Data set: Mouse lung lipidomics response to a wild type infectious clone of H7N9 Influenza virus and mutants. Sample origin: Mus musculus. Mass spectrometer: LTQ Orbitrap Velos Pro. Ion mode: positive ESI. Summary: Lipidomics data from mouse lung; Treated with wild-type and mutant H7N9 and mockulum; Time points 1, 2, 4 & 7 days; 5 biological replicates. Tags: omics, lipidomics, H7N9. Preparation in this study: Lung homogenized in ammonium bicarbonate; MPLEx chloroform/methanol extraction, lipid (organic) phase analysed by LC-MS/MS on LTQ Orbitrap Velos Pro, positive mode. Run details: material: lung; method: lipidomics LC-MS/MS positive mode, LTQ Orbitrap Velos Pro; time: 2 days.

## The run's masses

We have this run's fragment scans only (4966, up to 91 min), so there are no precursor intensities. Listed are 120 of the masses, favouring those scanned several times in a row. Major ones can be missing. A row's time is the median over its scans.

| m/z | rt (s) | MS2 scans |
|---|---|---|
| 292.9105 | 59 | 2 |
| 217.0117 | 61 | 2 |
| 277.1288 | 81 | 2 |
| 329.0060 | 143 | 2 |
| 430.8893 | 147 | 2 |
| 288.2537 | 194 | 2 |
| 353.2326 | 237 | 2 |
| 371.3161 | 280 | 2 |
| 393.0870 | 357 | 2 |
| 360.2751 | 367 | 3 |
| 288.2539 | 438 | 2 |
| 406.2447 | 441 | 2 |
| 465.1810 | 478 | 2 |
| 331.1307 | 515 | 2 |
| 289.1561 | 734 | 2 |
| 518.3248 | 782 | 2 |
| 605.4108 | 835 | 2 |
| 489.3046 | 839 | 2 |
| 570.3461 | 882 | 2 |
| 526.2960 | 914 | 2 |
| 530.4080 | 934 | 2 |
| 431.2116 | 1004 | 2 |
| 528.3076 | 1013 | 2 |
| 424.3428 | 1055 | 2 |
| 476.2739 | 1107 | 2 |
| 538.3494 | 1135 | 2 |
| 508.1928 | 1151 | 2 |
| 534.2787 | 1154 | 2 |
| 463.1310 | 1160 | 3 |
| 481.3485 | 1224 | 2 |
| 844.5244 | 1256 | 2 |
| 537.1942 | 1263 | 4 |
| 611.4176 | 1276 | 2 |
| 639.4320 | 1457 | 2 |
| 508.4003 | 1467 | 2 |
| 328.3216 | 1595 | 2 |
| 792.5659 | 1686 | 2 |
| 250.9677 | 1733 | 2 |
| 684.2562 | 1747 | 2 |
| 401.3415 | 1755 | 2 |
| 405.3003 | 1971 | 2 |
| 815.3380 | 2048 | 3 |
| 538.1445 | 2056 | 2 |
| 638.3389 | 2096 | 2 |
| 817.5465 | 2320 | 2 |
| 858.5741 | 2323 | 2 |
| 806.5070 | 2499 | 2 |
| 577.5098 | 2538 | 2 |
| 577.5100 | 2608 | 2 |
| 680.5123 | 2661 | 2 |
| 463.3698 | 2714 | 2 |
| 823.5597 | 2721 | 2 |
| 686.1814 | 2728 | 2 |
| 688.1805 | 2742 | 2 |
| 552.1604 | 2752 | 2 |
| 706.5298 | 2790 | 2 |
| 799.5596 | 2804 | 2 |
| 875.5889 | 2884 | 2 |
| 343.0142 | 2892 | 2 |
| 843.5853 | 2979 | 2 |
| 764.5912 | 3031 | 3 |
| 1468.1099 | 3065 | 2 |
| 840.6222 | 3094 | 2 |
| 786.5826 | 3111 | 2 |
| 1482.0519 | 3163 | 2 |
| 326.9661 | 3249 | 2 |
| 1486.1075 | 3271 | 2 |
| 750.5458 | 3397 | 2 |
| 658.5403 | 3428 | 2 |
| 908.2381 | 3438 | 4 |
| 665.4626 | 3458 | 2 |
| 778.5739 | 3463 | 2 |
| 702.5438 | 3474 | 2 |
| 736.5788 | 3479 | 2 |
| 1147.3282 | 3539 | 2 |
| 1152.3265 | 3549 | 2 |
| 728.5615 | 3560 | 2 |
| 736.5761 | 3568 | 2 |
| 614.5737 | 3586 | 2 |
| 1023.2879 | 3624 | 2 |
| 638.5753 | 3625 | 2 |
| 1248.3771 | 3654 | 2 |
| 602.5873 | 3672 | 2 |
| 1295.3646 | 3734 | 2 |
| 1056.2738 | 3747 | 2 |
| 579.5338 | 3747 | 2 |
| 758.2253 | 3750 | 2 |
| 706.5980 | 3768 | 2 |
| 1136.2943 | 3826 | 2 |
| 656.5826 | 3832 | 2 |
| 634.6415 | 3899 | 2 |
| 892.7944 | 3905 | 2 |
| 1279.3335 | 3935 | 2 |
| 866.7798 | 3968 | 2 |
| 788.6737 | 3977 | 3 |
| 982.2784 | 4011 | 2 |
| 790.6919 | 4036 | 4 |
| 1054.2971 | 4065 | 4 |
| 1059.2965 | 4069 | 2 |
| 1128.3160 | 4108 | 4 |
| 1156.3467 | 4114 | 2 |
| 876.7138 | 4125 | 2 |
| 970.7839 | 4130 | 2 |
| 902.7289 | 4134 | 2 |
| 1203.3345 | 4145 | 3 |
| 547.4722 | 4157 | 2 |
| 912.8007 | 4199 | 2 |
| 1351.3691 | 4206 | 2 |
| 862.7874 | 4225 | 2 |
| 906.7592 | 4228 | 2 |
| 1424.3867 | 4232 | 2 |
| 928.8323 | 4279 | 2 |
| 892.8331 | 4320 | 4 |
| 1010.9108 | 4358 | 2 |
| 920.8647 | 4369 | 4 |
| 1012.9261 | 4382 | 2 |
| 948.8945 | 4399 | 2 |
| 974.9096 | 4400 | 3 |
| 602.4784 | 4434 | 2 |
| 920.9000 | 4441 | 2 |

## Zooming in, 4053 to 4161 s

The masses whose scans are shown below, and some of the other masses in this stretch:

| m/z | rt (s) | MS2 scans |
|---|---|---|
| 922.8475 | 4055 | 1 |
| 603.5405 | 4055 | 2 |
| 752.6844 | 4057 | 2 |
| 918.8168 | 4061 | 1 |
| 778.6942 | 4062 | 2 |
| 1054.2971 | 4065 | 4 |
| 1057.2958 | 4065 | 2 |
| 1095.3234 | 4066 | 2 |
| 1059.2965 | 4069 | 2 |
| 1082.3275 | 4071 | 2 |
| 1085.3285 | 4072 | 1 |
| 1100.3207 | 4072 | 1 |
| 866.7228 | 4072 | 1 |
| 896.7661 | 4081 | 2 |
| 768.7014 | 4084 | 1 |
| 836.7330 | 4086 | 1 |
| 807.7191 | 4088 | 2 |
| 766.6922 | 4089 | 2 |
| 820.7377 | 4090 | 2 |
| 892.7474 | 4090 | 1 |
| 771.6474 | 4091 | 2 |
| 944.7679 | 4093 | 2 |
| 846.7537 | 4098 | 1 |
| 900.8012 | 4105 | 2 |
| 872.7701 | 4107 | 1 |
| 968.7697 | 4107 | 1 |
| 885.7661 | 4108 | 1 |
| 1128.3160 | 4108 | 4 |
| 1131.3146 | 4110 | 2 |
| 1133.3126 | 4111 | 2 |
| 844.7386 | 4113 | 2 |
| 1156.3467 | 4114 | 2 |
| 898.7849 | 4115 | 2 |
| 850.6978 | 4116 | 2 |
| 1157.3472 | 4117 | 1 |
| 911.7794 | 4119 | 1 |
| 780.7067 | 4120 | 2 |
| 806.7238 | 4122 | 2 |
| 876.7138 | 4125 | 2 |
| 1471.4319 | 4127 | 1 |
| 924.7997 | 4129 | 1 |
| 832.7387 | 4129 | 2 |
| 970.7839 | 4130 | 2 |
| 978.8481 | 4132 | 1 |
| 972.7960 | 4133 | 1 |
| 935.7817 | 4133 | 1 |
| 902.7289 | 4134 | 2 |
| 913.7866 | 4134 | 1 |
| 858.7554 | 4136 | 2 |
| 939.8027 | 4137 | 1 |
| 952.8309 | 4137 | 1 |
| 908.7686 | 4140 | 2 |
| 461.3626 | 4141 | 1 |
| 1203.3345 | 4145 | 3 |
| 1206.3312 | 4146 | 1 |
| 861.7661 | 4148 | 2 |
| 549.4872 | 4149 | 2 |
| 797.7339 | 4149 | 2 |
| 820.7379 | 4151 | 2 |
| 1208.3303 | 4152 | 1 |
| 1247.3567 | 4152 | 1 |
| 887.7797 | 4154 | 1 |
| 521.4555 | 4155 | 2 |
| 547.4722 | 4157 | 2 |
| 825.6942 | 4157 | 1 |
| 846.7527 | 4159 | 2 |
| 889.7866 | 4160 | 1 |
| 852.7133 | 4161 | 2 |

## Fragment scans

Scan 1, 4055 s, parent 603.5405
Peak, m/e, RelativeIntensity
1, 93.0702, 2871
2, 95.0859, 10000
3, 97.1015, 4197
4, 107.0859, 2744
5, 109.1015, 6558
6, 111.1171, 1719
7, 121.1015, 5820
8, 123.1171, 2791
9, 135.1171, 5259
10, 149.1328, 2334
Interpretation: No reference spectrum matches. No confident formula. Low-mass fragments fit 149.1328 C11H17+, 135.1171 C10H15+, 123.1171 C9H15+, 121.1015 C9H13+, 111.1171 C8H15+, 109.1015 C8H13+, 107.0859 C8H11+, 97.1015 C7H13+, 95.0859 C7H11+, 93.0702 C7H9+.

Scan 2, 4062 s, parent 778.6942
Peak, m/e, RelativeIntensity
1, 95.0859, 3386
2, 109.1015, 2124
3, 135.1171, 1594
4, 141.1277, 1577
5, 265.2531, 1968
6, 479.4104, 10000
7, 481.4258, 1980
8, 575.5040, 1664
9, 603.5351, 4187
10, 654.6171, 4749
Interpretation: Lipid: TG 45:2 (C48H88O6, [M+NH4]+). Only the total of carbons and double bonds is known.
Peak assignments:
- 95.0859 C7H11+
- 109.1015 C8H13+
- 135.1171 C10H15+
- 141.1277 C9H17O+
- 265.2531 C18H33O+
- 479.4104 C30H55O4+
- 481.4258 C30H57O4+
- 575.5040 C37H67O4+
- 603.5351 C39H71O4+

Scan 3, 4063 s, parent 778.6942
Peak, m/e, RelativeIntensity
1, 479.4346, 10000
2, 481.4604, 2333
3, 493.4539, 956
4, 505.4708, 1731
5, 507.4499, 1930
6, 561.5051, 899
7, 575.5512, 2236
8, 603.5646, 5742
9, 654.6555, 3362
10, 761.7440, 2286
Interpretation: Composition C48H92NO6+; not identified further. A better scan would help confirm this.
Peak assignments:
- 481.4604 C31H61O3+
- 654.6555 C45H84NO+

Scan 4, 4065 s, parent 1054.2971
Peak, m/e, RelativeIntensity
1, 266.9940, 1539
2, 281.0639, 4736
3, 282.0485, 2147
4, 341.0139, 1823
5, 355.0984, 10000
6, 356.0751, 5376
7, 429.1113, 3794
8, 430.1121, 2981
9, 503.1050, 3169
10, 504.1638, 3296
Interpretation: Reads as siloxane background ion. A better scan would help confirm this.

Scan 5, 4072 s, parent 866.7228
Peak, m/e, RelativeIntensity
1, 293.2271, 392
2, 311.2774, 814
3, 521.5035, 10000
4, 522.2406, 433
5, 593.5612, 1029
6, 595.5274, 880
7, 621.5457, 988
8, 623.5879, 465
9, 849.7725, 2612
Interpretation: Composition C55H96NO6+; not identified further. A better scan would help confirm this.

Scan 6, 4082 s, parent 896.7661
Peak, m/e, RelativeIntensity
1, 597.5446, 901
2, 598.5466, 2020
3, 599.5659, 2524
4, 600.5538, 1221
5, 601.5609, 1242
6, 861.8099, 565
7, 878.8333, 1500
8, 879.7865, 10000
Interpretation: Ion formula probably C57H102NO6+. A better scan would help confirm this. Some main peaks are unassigned, so the spectrum may be mixed.

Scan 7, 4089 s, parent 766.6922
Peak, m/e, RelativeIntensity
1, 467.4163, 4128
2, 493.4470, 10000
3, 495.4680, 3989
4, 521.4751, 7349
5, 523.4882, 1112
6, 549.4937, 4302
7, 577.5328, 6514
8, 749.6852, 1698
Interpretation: Composition C47H92NO6+; not identified further.

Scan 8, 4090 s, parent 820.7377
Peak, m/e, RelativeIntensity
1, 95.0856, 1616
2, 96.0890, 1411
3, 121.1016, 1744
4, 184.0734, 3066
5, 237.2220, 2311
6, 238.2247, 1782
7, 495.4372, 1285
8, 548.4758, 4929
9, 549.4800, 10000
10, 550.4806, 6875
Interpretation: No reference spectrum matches. No confident formula. Low-mass fragments fit 121.1016 C9H13+, 95.0856 C7H11+.

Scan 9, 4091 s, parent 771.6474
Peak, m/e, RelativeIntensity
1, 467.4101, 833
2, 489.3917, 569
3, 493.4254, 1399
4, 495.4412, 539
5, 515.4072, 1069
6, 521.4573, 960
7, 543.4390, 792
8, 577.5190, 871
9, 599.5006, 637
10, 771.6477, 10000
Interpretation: Likely formula C47H88O6 ([M+Na]+, ion C47H88NaO6+).
Peak assignments:
- 489.3917 C29H54NaO4+
- 515.4072 C31H56NaO4+
- 543.4390 C33H60NaO4+
- 599.5006 C37H68NaO4+
- 771.6477 precursor

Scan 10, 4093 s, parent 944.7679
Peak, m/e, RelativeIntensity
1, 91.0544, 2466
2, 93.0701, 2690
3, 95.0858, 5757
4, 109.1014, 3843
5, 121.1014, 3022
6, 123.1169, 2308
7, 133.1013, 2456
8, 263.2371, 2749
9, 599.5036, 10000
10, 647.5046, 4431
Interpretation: Composition C61H102NO6+; not identified further.
Peak assignments:
- 91.0544 C7H7+
- 93.0701 C7H9+
- 95.0858 C7H11+
- 109.1014 C8H13+
- 121.1014 C9H13+
- 123.1169 C9H15+
- 133.1013 C10H13+
- 263.2371 C18H31O+
- 599.5036 C39H67O4+
- 647.5046 C43H67O4+

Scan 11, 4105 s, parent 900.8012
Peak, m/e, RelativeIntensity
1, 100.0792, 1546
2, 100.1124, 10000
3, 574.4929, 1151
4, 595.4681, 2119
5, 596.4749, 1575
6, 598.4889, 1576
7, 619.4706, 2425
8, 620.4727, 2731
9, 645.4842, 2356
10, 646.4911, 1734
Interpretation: Ion formula probably C57H106NO6+.

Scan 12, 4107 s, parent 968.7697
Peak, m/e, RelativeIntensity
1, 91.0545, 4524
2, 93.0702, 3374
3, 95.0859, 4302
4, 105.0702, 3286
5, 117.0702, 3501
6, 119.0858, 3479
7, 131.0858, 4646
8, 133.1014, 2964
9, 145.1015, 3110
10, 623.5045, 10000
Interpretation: triacylglycerol; TG 60:12; C63H98O6; [M+NH4]+. Only the total of carbons and double bonds is known.
Peak assignments:
- 91.0545 C7H7+
- 93.0702 C7H9+
- 95.0859 C7H11+
- 105.0702 C8H9+
- 117.0702 C9H9+
- 119.0858 C9H11+
- 131.0858 C10H11+
- 133.1014 C10H13+
- 145.1015 C11H13+
- 623.5045 C41H67O4+

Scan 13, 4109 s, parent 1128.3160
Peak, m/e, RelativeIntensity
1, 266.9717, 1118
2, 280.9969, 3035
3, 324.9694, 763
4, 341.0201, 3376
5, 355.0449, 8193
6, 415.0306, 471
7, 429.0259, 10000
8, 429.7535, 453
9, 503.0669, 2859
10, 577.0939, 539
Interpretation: Reads as siloxane background ion. A better scan would help confirm this.

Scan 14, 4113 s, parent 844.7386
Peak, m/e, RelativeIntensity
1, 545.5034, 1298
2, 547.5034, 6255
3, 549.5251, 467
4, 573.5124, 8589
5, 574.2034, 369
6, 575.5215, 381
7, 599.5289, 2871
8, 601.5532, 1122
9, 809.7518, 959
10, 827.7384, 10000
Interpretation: Composition C53H98NO6+; not identified further.
Peak assignments:
- 549.5251 C36H69O3+
- 599.5289 C39H69NO3+•
- 827.7384 C53H97NO5+•

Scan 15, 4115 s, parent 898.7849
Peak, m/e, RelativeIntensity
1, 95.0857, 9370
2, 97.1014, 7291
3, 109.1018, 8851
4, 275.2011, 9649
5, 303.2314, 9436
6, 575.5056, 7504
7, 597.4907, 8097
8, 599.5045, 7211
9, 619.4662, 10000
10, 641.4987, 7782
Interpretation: Ion formula probably C57H104NO6+.

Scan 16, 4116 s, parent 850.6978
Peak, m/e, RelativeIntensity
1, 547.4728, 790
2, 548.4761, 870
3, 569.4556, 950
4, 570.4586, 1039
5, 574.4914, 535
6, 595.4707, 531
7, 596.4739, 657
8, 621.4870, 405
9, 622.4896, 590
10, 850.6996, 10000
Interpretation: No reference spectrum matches. No confident formula.

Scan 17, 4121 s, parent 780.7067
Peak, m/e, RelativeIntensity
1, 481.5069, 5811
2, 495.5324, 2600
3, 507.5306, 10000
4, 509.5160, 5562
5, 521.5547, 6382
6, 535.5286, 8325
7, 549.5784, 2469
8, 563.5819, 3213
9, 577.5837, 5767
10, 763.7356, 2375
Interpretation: Composition C48H94NO6+; not identified further. A better scan would help confirm this.

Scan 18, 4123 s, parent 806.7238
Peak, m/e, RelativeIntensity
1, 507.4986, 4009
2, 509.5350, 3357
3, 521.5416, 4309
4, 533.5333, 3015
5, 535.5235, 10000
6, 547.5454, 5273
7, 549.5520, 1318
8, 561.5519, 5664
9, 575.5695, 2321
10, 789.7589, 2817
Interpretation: Ion formula probably C50H96NO6+.

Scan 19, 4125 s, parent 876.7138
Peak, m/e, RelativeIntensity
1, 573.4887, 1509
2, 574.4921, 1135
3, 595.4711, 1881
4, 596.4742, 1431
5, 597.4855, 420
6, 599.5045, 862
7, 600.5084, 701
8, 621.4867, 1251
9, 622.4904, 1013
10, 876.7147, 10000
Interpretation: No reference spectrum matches. No confident formula.

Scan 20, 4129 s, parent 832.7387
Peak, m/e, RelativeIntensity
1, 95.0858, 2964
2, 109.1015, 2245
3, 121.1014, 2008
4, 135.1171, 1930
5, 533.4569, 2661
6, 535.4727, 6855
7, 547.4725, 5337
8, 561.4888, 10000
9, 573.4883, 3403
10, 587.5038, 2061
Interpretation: Lipid: TG 49:3 (C52H94O6, [M+NH4]+). Sum composition; the individual chains are not resolved.
Peak assignments:
- 95.0858 C7H11+
- 109.1015 C8H13+
- 121.1014 C9H13+
- 135.1171 C10H15+
- 533.4569 C34H61O4+
- 535.4727 C34H63O4+
- 547.4725 C35H63O4+
- 561.4888 C36H65O4+
- 573.4883 C37H65O4+
- 587.5038 C38H67O4+

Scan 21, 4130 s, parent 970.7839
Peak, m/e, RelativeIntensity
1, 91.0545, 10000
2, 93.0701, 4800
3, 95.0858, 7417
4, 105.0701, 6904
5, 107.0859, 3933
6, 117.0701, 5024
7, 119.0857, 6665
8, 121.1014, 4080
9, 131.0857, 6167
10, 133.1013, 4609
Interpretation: Ion formula probably C63H104NO6+.
Peak assignments:
- 91.0545 C7H7+
- 93.0701 C7H9+
- 95.0858 C7H11+
- 105.0701 C8H9+
- 107.0859 C8H11+
- 117.0701 C9H9+
- 119.0857 C9H11+
- 121.1014 C9H13+
- 131.0857 C10H11+
- 133.1013 C10H13+

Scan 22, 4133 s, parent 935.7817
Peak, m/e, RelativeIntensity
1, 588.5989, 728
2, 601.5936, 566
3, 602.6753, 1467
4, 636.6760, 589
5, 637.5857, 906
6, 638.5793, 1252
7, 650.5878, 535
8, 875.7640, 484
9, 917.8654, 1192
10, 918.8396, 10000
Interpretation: Ion formula probably C59H103N2O6+. Another ion of the same compound would help confirm this. Some main peaks are unassigned, so the spectrum may be mixed.

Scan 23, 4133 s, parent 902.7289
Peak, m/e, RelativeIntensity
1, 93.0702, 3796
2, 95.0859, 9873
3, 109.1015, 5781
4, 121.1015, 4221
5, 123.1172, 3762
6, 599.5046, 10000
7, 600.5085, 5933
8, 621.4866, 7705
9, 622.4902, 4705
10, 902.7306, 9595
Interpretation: Ion formula probably C57H98NaO6+.

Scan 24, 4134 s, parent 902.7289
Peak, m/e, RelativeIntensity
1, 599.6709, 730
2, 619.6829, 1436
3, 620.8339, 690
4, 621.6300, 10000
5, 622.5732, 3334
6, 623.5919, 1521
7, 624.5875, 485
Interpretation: Ion formula probably C57H98NaO6+.

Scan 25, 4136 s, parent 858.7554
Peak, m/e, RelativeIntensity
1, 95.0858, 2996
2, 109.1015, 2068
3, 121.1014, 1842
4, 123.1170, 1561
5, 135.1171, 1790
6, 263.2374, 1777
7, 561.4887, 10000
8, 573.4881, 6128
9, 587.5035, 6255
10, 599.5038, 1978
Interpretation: Level 3: TG 51:4 | C54H96O6 | [M+NH4]+. Sum composition; the individual chains are not resolved.
Peak assignments:
- 95.0858 C7H11+
- 109.1015 C8H13+
- 121.1014 C9H13+
- 123.1170 C9H15+
- 135.1171 C10H15+
- 263.2374 C18H31O+
- 561.4887 C36H65O4+
- 573.4881 C37H65O4+
- 587.5035 C38H67O4+
- 599.5038 C39H67O4+

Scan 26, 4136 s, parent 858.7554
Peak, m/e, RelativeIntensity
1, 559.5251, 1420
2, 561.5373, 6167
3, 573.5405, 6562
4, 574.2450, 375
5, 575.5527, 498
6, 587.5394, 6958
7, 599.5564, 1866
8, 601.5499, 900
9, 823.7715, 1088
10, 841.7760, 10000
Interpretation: Composition C54H100NO6+; not identified further. A better scan would help confirm this.

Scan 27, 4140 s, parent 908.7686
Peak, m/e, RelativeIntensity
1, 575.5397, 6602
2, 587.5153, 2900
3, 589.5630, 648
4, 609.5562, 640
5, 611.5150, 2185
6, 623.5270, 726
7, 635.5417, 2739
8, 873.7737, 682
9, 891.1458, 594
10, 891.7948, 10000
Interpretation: Ion formula probably C58H102NO6+.
Peak assignments:
- 575.5397 C38H71O3+
- 623.5270 C38H71O6+
- 635.5417 C43H71O3+

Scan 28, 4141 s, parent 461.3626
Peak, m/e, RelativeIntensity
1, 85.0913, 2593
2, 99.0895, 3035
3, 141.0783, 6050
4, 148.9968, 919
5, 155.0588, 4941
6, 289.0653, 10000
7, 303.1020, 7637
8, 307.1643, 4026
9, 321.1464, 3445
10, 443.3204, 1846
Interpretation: Ion formula probably C29H49O4+. A better scan would help confirm this. Some main peaks are unassigned, so the spectrum may be mixed.

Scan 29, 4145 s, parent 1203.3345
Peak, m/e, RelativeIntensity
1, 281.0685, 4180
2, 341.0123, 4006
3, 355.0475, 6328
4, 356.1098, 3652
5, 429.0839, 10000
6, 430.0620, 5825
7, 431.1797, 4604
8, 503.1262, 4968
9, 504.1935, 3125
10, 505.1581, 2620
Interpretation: Reads as siloxane background ion. A better scan would help confirm this.

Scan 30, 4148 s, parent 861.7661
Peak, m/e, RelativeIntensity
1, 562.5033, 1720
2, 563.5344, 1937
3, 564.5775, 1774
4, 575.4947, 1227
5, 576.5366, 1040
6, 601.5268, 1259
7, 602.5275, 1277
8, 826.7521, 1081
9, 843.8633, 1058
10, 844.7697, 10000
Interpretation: Ion formula probably C53H101N2O6+. Another ion of the same compound would help confirm this.

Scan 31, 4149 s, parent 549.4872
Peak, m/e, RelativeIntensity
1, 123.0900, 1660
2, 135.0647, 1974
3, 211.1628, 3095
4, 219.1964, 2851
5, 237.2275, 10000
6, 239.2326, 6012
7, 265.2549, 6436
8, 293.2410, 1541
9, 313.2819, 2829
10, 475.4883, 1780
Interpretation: Composition C35H65O4+; not identified further. A better scan would help confirm this.

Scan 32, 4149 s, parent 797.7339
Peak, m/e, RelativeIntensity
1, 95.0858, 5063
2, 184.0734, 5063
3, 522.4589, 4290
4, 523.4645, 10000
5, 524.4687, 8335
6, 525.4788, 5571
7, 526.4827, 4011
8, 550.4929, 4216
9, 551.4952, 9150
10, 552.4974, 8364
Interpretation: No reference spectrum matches. No confident formula. Low-mass fragments fit 95.0858 C7H11+.

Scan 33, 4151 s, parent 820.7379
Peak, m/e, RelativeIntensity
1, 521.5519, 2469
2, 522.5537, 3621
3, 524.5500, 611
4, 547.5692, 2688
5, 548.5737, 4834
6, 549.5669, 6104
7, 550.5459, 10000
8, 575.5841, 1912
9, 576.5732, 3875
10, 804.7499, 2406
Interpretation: Ion formula probably C51H98NO6+. A better scan would help confirm this.

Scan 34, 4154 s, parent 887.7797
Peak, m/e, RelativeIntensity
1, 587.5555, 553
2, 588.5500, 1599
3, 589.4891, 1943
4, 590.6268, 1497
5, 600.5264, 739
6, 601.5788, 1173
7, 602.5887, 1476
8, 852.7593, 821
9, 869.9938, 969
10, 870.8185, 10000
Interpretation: Composition C55H103N2O6+; not identified further. Another ion of the same compound would help confirm this. Some main peaks are unassigned, so the spectrum may be mixed.

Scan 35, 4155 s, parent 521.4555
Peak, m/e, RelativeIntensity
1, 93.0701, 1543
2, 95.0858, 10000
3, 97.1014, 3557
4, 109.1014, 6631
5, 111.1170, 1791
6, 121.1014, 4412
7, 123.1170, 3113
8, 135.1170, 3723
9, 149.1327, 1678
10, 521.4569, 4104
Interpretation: Composition C33H61O4+; not identified further.
Peak assignments:
- 93.0701 C7H9+
- 95.0858 C7H11+
- 97.1014 C7H13+
- 109.1014 C8H13+
- 111.1170 C8H15+
- 121.1014 C9H13+
- 123.1170 C9H15+
- 135.1170 C10H15+
- 149.1327 C11H17+
- 521.4569 precursor

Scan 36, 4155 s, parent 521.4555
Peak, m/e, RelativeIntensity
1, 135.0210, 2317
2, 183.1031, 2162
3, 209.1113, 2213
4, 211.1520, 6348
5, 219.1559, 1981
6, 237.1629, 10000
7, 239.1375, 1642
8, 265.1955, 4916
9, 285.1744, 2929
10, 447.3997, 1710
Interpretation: Composition C33H61O4+; not identified further. A better scan would help confirm this.

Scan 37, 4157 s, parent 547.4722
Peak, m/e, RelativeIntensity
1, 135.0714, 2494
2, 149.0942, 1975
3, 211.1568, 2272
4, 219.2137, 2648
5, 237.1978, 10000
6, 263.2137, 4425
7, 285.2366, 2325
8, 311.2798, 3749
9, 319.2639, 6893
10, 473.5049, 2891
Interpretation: Composition C35H63O4+; not identified further. A better scan would help confirm this. Some main peaks are unassigned, so the spectrum may be mixed.

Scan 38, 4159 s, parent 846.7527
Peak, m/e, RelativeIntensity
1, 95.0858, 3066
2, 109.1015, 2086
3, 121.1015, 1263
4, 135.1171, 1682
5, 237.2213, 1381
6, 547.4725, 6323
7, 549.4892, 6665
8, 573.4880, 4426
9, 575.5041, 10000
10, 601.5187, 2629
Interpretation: Lipid: TG 50:3 (C53H96O6, [M+NH4]+).
Peak assignments:
- 95.0858 C7H11+
- 109.1015 C8H13+
- 121.1015 C9H13+
- 135.1171 C10H15+
- 237.2213 C16H29O+
- 547.4725 C35H63O4+
- 549.4892 C35H65O4+
- 573.4880 C37H65O4+
- 575.5041 C37H67O4+
- 601.5187 C39H69O4+

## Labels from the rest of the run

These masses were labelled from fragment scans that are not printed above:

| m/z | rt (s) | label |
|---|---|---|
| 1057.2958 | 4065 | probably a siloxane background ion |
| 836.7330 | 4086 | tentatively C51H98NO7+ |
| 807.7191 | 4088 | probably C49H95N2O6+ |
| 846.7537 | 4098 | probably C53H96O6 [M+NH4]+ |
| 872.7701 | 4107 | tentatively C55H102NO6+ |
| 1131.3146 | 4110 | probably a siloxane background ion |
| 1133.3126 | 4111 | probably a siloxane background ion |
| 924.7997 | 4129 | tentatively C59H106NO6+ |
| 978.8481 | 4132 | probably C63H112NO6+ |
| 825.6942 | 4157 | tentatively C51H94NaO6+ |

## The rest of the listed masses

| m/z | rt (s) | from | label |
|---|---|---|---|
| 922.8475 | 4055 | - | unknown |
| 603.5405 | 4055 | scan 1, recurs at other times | unknown (perhaps background, or a peak's tail) |
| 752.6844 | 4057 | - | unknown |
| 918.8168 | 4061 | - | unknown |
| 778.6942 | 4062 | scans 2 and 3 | TG 45:2, C48H88O6 [M+NH4]+ |
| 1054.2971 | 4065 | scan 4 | probably a siloxane background ion |
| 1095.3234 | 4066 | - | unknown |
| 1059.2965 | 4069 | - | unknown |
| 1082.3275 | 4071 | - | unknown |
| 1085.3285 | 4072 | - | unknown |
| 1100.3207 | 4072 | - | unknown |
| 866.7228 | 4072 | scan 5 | probably C55H96NO6+ |
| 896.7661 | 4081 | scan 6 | tentatively C57H102NO6+ (the spectrum may be mixed) |
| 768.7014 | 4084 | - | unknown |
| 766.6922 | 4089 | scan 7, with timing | probably [M+NH4]+ of the molecule that gives 771.6474 (C47H88O6) |
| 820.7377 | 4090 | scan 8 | unknown |
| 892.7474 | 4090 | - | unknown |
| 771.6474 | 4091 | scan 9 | probably C47H88O6 [M+Na]+ |
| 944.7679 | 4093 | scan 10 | C61H102NO6+ |
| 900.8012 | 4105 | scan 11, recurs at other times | tentatively C57H106NO6+ (perhaps background, or a peak's tail) |
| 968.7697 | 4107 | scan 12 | TG 60:12, C63H98O6 [M+NH4]+ |
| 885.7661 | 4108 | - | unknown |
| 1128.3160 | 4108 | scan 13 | probably a siloxane background ion |
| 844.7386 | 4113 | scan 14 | C53H98NO6+ |
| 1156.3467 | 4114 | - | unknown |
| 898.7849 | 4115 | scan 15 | tentatively C57H104NO6+ |
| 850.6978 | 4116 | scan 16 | unknown |
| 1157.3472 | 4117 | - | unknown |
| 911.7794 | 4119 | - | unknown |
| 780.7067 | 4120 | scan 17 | probably C48H94NO6+ |
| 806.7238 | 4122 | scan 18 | tentatively C50H96NO6+ |
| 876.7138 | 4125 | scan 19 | unknown |
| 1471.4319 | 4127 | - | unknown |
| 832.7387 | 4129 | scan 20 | TG 49:3, C52H94O6 [M+NH4]+ |
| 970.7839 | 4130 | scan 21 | tentatively C63H104NO6+ |
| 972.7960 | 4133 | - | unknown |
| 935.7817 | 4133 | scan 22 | tentatively C59H103N2O6+ (the spectrum may be mixed) |
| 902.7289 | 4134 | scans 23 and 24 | perhaps an isotope peak of C57H98NaO6+ |
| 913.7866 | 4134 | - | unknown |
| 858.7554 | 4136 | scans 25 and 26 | TG 51:4, C54H96O6 [M+NH4]+ |
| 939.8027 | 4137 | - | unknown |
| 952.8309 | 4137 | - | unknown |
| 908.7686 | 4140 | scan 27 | tentatively C58H102NO6+ |
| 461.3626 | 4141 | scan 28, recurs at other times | tentatively C29H49O4+ (the spectrum may be mixed) (perhaps background, or a peak's tail) |
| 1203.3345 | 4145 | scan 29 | probably a siloxane background ion |
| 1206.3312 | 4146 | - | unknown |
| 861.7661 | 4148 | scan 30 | tentatively C53H101N2O6+ |
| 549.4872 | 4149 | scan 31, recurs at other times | probably C35H65O4+ (perhaps background, or a peak's tail) |
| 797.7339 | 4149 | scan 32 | unknown |
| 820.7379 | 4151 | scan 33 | tentatively C51H98NO6+ |
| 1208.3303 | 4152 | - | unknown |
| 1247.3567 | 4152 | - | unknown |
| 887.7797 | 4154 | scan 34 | probably C55H103N2O6+ (the spectrum may be mixed) |
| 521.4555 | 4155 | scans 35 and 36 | C33H61O4+ |
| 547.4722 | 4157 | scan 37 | probably C35H63O4+ (the spectrum may be mixed) |
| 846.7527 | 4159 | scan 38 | TG 50:3, C53H96O6 [M+NH4]+ |
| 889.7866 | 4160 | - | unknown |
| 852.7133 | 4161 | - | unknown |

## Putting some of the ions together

- At 4091 s, 2 masses probably come from one molecule, C47H88O6: 771.6474 [M+Na]+ and 766.6922 [M+NH4]+.